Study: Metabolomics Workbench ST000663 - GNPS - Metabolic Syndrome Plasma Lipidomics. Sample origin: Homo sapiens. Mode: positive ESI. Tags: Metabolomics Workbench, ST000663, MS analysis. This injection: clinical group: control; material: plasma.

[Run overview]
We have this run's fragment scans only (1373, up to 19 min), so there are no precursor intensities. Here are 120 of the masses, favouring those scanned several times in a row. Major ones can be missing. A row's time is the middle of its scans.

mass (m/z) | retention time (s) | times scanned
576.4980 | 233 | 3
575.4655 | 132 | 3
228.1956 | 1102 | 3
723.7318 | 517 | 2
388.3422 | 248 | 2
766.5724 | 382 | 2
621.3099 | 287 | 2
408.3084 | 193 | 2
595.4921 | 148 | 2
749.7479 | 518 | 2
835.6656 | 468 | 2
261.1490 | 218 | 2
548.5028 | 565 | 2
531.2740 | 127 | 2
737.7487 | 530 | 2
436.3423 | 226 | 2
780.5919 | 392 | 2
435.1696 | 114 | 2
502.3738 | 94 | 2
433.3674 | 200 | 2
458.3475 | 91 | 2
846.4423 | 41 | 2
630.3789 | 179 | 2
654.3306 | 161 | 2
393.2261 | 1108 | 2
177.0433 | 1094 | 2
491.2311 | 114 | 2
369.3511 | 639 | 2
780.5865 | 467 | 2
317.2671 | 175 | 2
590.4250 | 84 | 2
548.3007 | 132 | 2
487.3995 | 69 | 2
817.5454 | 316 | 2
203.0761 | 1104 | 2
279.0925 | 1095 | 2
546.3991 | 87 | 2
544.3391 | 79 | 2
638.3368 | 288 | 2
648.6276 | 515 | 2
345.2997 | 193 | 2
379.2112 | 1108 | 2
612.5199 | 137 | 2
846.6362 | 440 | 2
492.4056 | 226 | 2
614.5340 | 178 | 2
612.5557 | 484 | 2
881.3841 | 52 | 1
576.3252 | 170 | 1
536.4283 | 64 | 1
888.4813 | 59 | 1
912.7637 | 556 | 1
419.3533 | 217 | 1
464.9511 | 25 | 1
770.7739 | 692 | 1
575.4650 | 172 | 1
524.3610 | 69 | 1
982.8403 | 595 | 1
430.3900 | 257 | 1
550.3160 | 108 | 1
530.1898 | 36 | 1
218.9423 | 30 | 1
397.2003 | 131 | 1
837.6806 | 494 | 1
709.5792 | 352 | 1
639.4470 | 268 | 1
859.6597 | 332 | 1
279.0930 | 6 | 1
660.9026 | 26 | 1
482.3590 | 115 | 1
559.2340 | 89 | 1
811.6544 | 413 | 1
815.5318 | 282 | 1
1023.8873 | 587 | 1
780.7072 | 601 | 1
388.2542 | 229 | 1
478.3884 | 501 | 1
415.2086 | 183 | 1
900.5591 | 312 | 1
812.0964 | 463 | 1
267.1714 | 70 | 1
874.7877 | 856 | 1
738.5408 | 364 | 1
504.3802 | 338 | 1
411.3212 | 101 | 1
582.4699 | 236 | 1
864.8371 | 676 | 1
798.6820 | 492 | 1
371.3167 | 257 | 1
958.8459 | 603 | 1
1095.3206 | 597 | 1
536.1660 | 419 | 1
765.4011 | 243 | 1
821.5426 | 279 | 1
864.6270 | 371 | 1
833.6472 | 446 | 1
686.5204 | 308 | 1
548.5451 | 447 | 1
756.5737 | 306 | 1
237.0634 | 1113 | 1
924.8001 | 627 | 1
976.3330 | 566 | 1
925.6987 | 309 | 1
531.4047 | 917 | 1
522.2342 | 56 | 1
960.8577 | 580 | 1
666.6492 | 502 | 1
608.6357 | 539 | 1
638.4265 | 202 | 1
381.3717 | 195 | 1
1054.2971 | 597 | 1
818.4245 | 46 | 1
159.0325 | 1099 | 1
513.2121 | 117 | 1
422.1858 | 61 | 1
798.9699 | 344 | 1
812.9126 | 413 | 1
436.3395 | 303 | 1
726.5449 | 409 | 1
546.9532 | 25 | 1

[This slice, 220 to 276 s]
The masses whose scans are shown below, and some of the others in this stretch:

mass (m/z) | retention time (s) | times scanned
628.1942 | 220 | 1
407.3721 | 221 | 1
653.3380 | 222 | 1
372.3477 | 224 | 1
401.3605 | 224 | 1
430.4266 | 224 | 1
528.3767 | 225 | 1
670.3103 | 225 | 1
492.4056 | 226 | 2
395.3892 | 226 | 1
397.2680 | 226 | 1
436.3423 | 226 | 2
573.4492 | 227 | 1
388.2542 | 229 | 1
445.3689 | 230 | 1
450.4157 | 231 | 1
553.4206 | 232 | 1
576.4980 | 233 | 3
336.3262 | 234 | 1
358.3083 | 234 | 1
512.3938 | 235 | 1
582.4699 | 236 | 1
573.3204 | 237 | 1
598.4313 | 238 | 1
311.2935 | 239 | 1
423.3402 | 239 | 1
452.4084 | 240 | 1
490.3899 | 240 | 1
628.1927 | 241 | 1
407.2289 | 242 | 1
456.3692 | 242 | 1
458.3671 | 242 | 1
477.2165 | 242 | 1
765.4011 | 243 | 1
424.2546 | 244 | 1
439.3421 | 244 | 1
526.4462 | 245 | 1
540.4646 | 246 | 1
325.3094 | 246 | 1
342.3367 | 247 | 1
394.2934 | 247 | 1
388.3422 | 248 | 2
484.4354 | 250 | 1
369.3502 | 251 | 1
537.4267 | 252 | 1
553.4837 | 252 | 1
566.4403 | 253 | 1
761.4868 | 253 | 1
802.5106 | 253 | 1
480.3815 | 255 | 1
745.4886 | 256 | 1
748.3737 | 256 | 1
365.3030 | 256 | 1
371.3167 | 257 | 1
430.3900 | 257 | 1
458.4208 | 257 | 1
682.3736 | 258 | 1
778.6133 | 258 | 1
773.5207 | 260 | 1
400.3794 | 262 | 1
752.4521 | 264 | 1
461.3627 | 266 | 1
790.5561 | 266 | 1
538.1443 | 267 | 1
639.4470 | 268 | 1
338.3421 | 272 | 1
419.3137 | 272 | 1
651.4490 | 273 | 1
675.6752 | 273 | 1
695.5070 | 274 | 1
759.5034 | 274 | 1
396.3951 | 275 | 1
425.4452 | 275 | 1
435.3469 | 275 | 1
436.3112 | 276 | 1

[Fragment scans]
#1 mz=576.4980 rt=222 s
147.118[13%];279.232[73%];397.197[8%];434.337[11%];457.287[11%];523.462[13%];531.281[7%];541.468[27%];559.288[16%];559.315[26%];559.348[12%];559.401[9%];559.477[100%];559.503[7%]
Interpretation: Ion formula probably C36H66NO4+. A better scan would help confirm this.

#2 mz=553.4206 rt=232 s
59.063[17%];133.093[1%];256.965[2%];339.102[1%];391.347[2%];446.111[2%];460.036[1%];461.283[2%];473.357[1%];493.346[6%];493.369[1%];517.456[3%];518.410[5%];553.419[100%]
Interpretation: The ion is C31H57N2O6+. Another ion of the same compound would help confirm this.

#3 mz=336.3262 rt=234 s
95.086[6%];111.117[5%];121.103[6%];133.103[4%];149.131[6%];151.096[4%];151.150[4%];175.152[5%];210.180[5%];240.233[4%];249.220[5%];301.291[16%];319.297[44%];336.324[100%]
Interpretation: Precursor loses H2O + NH3 to 301.291. Fragments with one fitting formula: 111.117 C8H15+, 95.086 C7H11+.

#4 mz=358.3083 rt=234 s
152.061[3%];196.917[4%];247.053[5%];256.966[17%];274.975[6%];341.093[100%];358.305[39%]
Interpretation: Ion formula probably C22H41NNaO+. Another ion of the same compound would help confirm this. Much of the strong signal is not assigned to this ion.

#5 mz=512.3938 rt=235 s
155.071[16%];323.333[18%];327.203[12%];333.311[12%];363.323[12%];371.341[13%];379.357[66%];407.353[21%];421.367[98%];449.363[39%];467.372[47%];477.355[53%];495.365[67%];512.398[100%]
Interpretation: C29H54NO6+; most likely C29H50O6 as [M+NH4]+. No structure assigned. (p = 0.87).
Peak assignments: 155.071: C8H11O3+; 323.333: C22H43O+; 327.203: C17H29NO5+•; 379.357: C25H47O2+; 407.353: C26H47O3+; 421.367: C27H49O3+ (C2H5NO3 lost); 449.363: C28H49O4+ (CH5NO2 lost); 467.372: C28H51O5+ (CH3NO lost); 512.398: C29H54NO6+ precursor

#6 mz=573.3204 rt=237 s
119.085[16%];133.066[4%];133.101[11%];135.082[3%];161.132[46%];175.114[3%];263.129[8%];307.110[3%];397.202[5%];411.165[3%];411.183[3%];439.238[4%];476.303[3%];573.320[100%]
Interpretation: Fragments with one fitting formula: 135.082 C9H11O+, 133.101 C10H13+, 119.085 C9H11+.

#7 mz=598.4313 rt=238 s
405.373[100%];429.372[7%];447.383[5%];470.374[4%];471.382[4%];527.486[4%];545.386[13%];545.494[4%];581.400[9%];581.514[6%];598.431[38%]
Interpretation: C33H60NO8+; most likely C33H56O8 as [M+NH4]+. No structure assigned. (p = 0.94).
Candidates for C33H56O8 [M+NH4]+, with the chance of each: CCCCCCCCCCCCCCCCCCCCCc1cc(O)cc(OC2OC(C(=O)O)C(O)C(O)C2O)c1 (in silico) (0.21); something else (0.79)
Peak assignments: 405.373: C27H49O2+; 429.372: C29H49O2+; 447.383: C29H51O3+; 545.386: C33H53O6+ (2 H2O + NH3 lost); 598.431: C33H60NO8+ precursor

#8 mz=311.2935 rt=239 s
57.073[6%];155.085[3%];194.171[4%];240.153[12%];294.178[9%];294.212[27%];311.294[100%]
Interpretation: Ion formula probably C20H39O2+. A better scan would help confirm this.

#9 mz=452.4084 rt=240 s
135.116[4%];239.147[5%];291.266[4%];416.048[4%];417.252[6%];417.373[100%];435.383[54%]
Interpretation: Precursor loses NH3 to 435.383, H2O + NH3 to 417.373. Formula candidates: C28H54NO3+ 0.89. Assuming C28H54NO3+: peaks explained: 435.383 C28H51O3+, 417.373 C28H49O2+.

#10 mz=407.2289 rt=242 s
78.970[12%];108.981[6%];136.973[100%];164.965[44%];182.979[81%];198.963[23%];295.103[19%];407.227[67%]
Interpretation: C20H39O4S2+; most likely C20H38O4S2 as [M+H]+. No structure assigned. (p = 0.86).
Candidates for C20H38O4S2 [M+H]+, with the chance of each: CCCCC(CC)COC(=O)CSSCC(=O)OCC(CC)CCCC (0.40); CC(C)CCCCCOC(=O)CSSCC(=O)OCCCCCC(C)C (0.06); octyl 2-[(2-octoxy-2-oxoethyl)disulfanyl]acetate, CCCCCCCCOC(=O)CSSCC(=O)OCCCCCCCC (0.04); something else (0.50)
Peak assignments: 136.973: C3H5O2S2+; 182.979: C4H7O4S2+; 295.103: C12H23O4S2+; 407.227: C20H39O4S2+ precursor

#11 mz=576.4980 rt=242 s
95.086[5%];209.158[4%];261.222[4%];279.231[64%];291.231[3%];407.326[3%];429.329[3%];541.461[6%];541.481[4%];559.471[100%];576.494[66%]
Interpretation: Precursor loses NH3 to 559.471. Formula candidates: C36H66NO4+ 0.92. If right, neutral C36H62O4, [M+NH4]+. Assuming C36H66NO4+: assigned product ions: 559.471 C36H63O4+, 541.461 C36H61O3+, 279.231 C18H31O2+, 261.222 C18H29O+, 95.086 C7H11+.

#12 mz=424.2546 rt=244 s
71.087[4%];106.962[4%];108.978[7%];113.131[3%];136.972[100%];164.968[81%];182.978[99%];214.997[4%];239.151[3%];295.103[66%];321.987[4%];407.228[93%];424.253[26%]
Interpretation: Comes out with scan 10, and together they fit one molecule, C20H38O4S2, as [M+H]+ there and [M+NH4]+ here. That would make the ion C20H42NO4S2+.
Candidates for C20H38O4S2 [M+NH4]+, with the chance of each: CCCCC(CC)COC(=O)CSSCC(=O)OCC(CC)CCCC (0.29); CC(C)CCCCCOC(=O)CSSCC(=O)OCCCCCC(C)C (0.14); octyl 2-[(2-octoxy-2-oxoethyl)disulfanyl]acetate, CCCCCCCCOC(=O)CSSCC(=O)OCCCCCCCC (0.07); CCCCC(C)CCOC(=O)CSSCC(=O)OCCC(C)CCCC (0.04); CC(C)CCC(C)COC(=O)CSSCC(=O)OCC(C)CCC(C)C (0.03); something else (0.43)
Peak assignments: 108.978: C2H5OS2+; 136.972: C3H5O2S2+; 164.968: C4H5O3S2+; 182.978: C4H7O4S2+; 295.103: C12H23O4S2+; 407.228: C20H39O4S2+ (NH3 lost); 424.253: C20H42NO4S2+ precursor

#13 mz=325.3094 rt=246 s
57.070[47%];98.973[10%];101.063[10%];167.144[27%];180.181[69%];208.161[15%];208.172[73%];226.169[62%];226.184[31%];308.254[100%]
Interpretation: Ion formula probably C21H41O2+. Another ion of the same compound would help confirm this.

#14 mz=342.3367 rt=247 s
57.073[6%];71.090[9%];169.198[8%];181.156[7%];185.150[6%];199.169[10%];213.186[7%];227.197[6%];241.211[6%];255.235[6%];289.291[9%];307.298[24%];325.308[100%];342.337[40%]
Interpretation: The ion is C21H44NO2+. A better scan would help confirm this.

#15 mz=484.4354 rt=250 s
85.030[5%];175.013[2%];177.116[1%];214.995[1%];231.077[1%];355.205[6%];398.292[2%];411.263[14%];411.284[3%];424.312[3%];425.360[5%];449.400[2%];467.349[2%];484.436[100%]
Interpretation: Ion formula probably C29H58NO4+.

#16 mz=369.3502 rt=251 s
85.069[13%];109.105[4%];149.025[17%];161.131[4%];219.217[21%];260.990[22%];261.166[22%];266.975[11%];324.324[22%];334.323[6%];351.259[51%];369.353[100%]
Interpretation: Ion formula probably C27H45+. Possibly formed in the source.

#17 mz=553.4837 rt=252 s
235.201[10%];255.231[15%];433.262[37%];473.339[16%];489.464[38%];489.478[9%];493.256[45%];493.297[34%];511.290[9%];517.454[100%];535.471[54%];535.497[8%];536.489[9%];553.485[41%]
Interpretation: Ion formula probably C34H65O5+.

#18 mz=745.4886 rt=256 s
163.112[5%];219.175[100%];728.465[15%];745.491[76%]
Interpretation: [M+NH4]+ of C44H61N3O6; best candidate, uncertain: CC(C)(C)c1cc(Cn2c(=O)n(Cc3cc(C(C)(C)C)c(O)c(C(C)(C)C)c3)c(=O)n(Cc3cc(C(C)(C)C)c(O)c(C(C)(C)C)c3)c2=O)ccc1O. (p = 0.67).
Candidates for C44H61N3O6 [M+NH4]+, with the chance of each: CC(C)(C)c1cc(Cn2c(=O)n(Cc3cc(C(C)(C)C)c(O)c(C(C)(C)C)c3)c(=O)n(Cc3cc(C(C)(C)C)c(O)c(C(C)(C)C)c3)c2=O)ccc1O (0.67); something else (0.33)
Peak assignments: 163.112: C11H15O+; 219.175: C15H23O+; 728.465: C44H62N3O6+ (NH3 lost); 745.491: C44H65N4O6+ precursor

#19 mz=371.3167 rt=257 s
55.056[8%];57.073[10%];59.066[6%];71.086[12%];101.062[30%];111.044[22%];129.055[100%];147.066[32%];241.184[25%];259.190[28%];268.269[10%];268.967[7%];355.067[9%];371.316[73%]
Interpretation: Ion formula probably C22H43O4+. A better scan would help confirm this. (p = 0.86).
Peak assignments: 71.086: C5H11+; 111.044: C6H7O2+; 129.055: C6H9O3+; 147.066: C6H11O4+; 259.190: C14H27O4+; 371.316: C22H43O4+ precursor

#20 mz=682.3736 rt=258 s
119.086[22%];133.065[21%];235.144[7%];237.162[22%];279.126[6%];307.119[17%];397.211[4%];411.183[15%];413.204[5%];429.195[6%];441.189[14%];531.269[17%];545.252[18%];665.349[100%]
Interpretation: Precursor loses NH3 to 665.349. Fragments with one fitting formula: 119.086 C9H11+.

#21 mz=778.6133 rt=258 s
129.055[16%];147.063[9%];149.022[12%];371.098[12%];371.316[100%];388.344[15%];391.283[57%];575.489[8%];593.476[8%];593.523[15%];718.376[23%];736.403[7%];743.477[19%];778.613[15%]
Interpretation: Ion formula probably C46H84NO8+. Another ion of the same compound would help confirm this. (p = 0.52).
Peak assignments: 129.055: C6H9O3+; 371.316: C22H43O4+; 388.344: C22H46NO4+; 391.283: C24H39O4+; 575.489: C33H67O7+; 593.476: C36H65O6+; 778.613: C46H84NO8+ precursor

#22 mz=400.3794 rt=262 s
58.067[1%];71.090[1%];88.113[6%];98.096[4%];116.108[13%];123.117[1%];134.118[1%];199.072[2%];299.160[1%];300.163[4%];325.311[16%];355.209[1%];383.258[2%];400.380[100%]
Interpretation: C24H50NO3+; most likely C24H49NO3 as [M+H]+. No structure assigned. A better scan would help confirm this. (p = 0.72).
Peak assignments: 88.113: C5H14N+; 98.096: C6H12N+; 123.117: C9H15+; 134.118: C6H16NO2+; 325.311: C21H41O2+ (C3H9NO lost); 400.380: C24H50NO3+ precursor

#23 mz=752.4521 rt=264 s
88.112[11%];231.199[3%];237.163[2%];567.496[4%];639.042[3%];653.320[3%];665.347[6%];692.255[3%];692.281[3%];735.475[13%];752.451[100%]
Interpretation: Ion formula probably C40H67NO10P+. A better scan would help confirm this.

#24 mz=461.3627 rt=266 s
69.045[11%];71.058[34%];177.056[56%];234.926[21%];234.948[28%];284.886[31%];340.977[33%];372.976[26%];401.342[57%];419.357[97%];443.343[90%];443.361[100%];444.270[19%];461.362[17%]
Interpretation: Ion formula probably C29H49O4+. A better scan would help confirm this.

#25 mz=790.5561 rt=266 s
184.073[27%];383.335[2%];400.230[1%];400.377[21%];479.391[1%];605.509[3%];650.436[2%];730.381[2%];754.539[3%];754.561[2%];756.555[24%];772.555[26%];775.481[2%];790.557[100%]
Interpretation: Ion formula probably C42H81NO10P+. (p = 0.69).
Peak assignments: 184.073: C5H15NO4P+; 400.230: C27H30NO2+; 400.377: C24H50NO3+; 605.509: C38H70O3P+; 650.436: C33H65NO9P+; 754.539: C42H77NO8P+ (2 H2O lost); 772.555: C42H79NO9P+ (H2O lost); 790.557: C42H81NO10P+ precursor

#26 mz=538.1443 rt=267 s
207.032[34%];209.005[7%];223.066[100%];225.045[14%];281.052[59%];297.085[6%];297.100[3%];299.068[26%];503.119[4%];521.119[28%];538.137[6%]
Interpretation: Reads as siloxane background ion. (p = 0.95)

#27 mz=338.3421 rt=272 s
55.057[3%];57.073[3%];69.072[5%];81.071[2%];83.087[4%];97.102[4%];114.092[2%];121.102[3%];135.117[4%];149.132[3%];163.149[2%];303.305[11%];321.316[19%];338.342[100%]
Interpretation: Tentatively the lipid FA 22:1 amide (C22H43NO, [M+H]+). (p = 0.51).
Peak assignments: 81.071: C6H9+; 97.102: C7H13+; 114.092: C6H12NO+; 121.102: C9H13+; 135.117: C10H15+; 149.132: C11H17+; 163.149: C12H19+; 303.305: C22H39+ (H2O + NH3 lost); 321.316: C22H41O+ (NH3 lost); 338.342: C22H44NO+ precursor

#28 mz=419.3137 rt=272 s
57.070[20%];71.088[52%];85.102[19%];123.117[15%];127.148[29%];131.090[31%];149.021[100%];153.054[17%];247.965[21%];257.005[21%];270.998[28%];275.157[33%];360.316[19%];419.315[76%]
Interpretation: Ion formula probably C26H43O4+.

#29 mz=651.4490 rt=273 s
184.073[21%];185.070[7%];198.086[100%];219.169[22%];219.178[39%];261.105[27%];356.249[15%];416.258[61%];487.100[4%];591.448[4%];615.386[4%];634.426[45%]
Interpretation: Ion formula probably C36H64N2O6P+. (p = 0.63).
Peak assignments: 184.073: C5H15NO4P+; 185.070: C11H9N2O+; 416.258: C21H39NO5P+; 634.426: C36H61NO6P+ (NH3 lost)

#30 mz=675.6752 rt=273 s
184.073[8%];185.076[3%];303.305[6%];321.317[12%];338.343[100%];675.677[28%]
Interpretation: Appears at about the same time as scan 27, and the two masses fit one molecule, C22H43NO, as [M+H]+ there and [2M+H]+ here. So this ion is probably C44H87N2O2+.
Peak assignments: 303.305: C22H39+; 321.317: C22H41O+; 338.343: C22H44NO+; 675.677: C44H87N2O2+ precursor

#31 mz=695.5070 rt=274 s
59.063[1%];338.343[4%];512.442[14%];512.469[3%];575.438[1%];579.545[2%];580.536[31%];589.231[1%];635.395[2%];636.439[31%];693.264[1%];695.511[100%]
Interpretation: The ion is C37H73N2NaO6P+. (p = 0.98).
Peak assignments: 338.343: C22H44NO+; 512.442: C32H59NNaO2+; 636.439: C34H64NNaO6P+ (C3H9N lost); 695.511: C37H73N2NaO6P+ precursor

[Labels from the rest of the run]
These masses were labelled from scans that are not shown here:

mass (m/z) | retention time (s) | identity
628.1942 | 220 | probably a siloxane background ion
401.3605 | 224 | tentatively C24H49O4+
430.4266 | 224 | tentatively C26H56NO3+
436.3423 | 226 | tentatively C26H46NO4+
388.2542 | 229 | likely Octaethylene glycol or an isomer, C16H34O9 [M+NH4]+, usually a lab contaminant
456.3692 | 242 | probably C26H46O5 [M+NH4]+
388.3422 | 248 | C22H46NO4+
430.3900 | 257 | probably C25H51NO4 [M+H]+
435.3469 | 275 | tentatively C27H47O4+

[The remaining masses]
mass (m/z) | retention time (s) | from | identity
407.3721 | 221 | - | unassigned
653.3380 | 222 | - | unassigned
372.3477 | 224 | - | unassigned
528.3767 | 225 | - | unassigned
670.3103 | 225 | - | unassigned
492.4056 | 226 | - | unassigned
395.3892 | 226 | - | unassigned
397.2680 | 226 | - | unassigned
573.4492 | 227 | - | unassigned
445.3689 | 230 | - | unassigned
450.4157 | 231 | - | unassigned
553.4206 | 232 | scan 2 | probably C31H57N2O6+
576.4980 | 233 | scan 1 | tentatively C36H66NO4+
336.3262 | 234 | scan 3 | unassigned
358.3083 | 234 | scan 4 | tentatively C22H41NNaO+ (the spectrum may be mixed)
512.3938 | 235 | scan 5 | probably C29H50O6 [M+NH4]+
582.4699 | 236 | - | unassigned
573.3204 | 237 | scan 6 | unassigned
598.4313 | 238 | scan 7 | probably C33H56O8 [M+NH4]+
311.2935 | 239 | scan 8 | tentatively C20H39O2+
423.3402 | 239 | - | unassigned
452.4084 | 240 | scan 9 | unassigned
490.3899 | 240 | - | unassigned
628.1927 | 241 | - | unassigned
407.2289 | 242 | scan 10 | probably C20H38O4S2 [M+H]+
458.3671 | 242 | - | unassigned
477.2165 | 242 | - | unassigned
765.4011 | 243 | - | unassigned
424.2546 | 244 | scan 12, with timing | probably [M+NH4]+ of the molecule that gives 407.2289 (C20H38O4S2)
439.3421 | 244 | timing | probably [M+H]+ of the molecule that gives 456.3692 (C26H46O5)
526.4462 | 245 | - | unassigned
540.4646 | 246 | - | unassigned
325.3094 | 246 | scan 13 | tentatively C21H41O2+
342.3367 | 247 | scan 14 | probably C21H44NO2+
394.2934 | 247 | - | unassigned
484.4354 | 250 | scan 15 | tentatively C29H58NO4+
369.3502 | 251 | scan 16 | tentatively C27H45+
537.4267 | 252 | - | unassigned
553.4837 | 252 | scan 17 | tentatively C34H65O5+
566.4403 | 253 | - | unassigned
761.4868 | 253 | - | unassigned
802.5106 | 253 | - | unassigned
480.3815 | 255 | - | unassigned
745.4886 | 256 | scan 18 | tentatively CC(C)(C)c1cc(Cn2c(=O)n(Cc3cc(C(C)(C)C)c(O)c(C(C)(C)C)c3)c(=O)n(Cc3cc(C(C)(C)C)c(O)c(C(C)(C)C)c3)c2=O)ccc1O, C44H61N3O6 [M+NH4]+, usually a lab contaminant
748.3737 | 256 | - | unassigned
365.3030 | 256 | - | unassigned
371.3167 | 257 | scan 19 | tentatively C22H43O4+
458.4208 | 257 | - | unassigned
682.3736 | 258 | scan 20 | unassigned
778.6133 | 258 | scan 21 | tentatively C46H84NO8+
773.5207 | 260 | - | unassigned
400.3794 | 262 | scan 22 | probably C24H49NO3 [M+H]+
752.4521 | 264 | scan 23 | tentatively C40H67NO10P+
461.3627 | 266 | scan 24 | tentatively C29H49O4+
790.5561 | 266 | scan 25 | tentatively C42H81NO10P+
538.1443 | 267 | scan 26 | probably a siloxane background ion
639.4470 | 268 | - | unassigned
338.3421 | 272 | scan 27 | tentatively FA 22:1 amide, C22H43NO [M+H]+, usually a lab contaminant
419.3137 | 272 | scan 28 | tentatively C26H43O4+
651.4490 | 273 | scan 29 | tentatively C36H64N2O6P+
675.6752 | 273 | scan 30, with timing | probably [2M+H]+ of the molecule that gives 338.3421 (tentatively FA 22:1 amide), usually a lab contaminant
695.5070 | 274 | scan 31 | C37H73N2NaO6P+
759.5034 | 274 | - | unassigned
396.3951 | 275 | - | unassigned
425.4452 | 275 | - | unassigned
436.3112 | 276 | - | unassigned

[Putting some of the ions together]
- At 242 s, 2 masses probably come from one molecule, C20H38O4S2: 407.2289 [M+H]+ and 424.2546 [M+NH4]+.
- At 242 s, 2 masses probably come from one molecule, C26H46O5: 456.3692 [M+NH4]+ and 439.3421 [M+H]+.
- At 272 s, 2 masses probably come from one molecule, tentatively FA 22:1 amide (C22H43NO), usually a lab contaminant: 338.3421 [M+H]+ and 675.6752 [2M+H]+.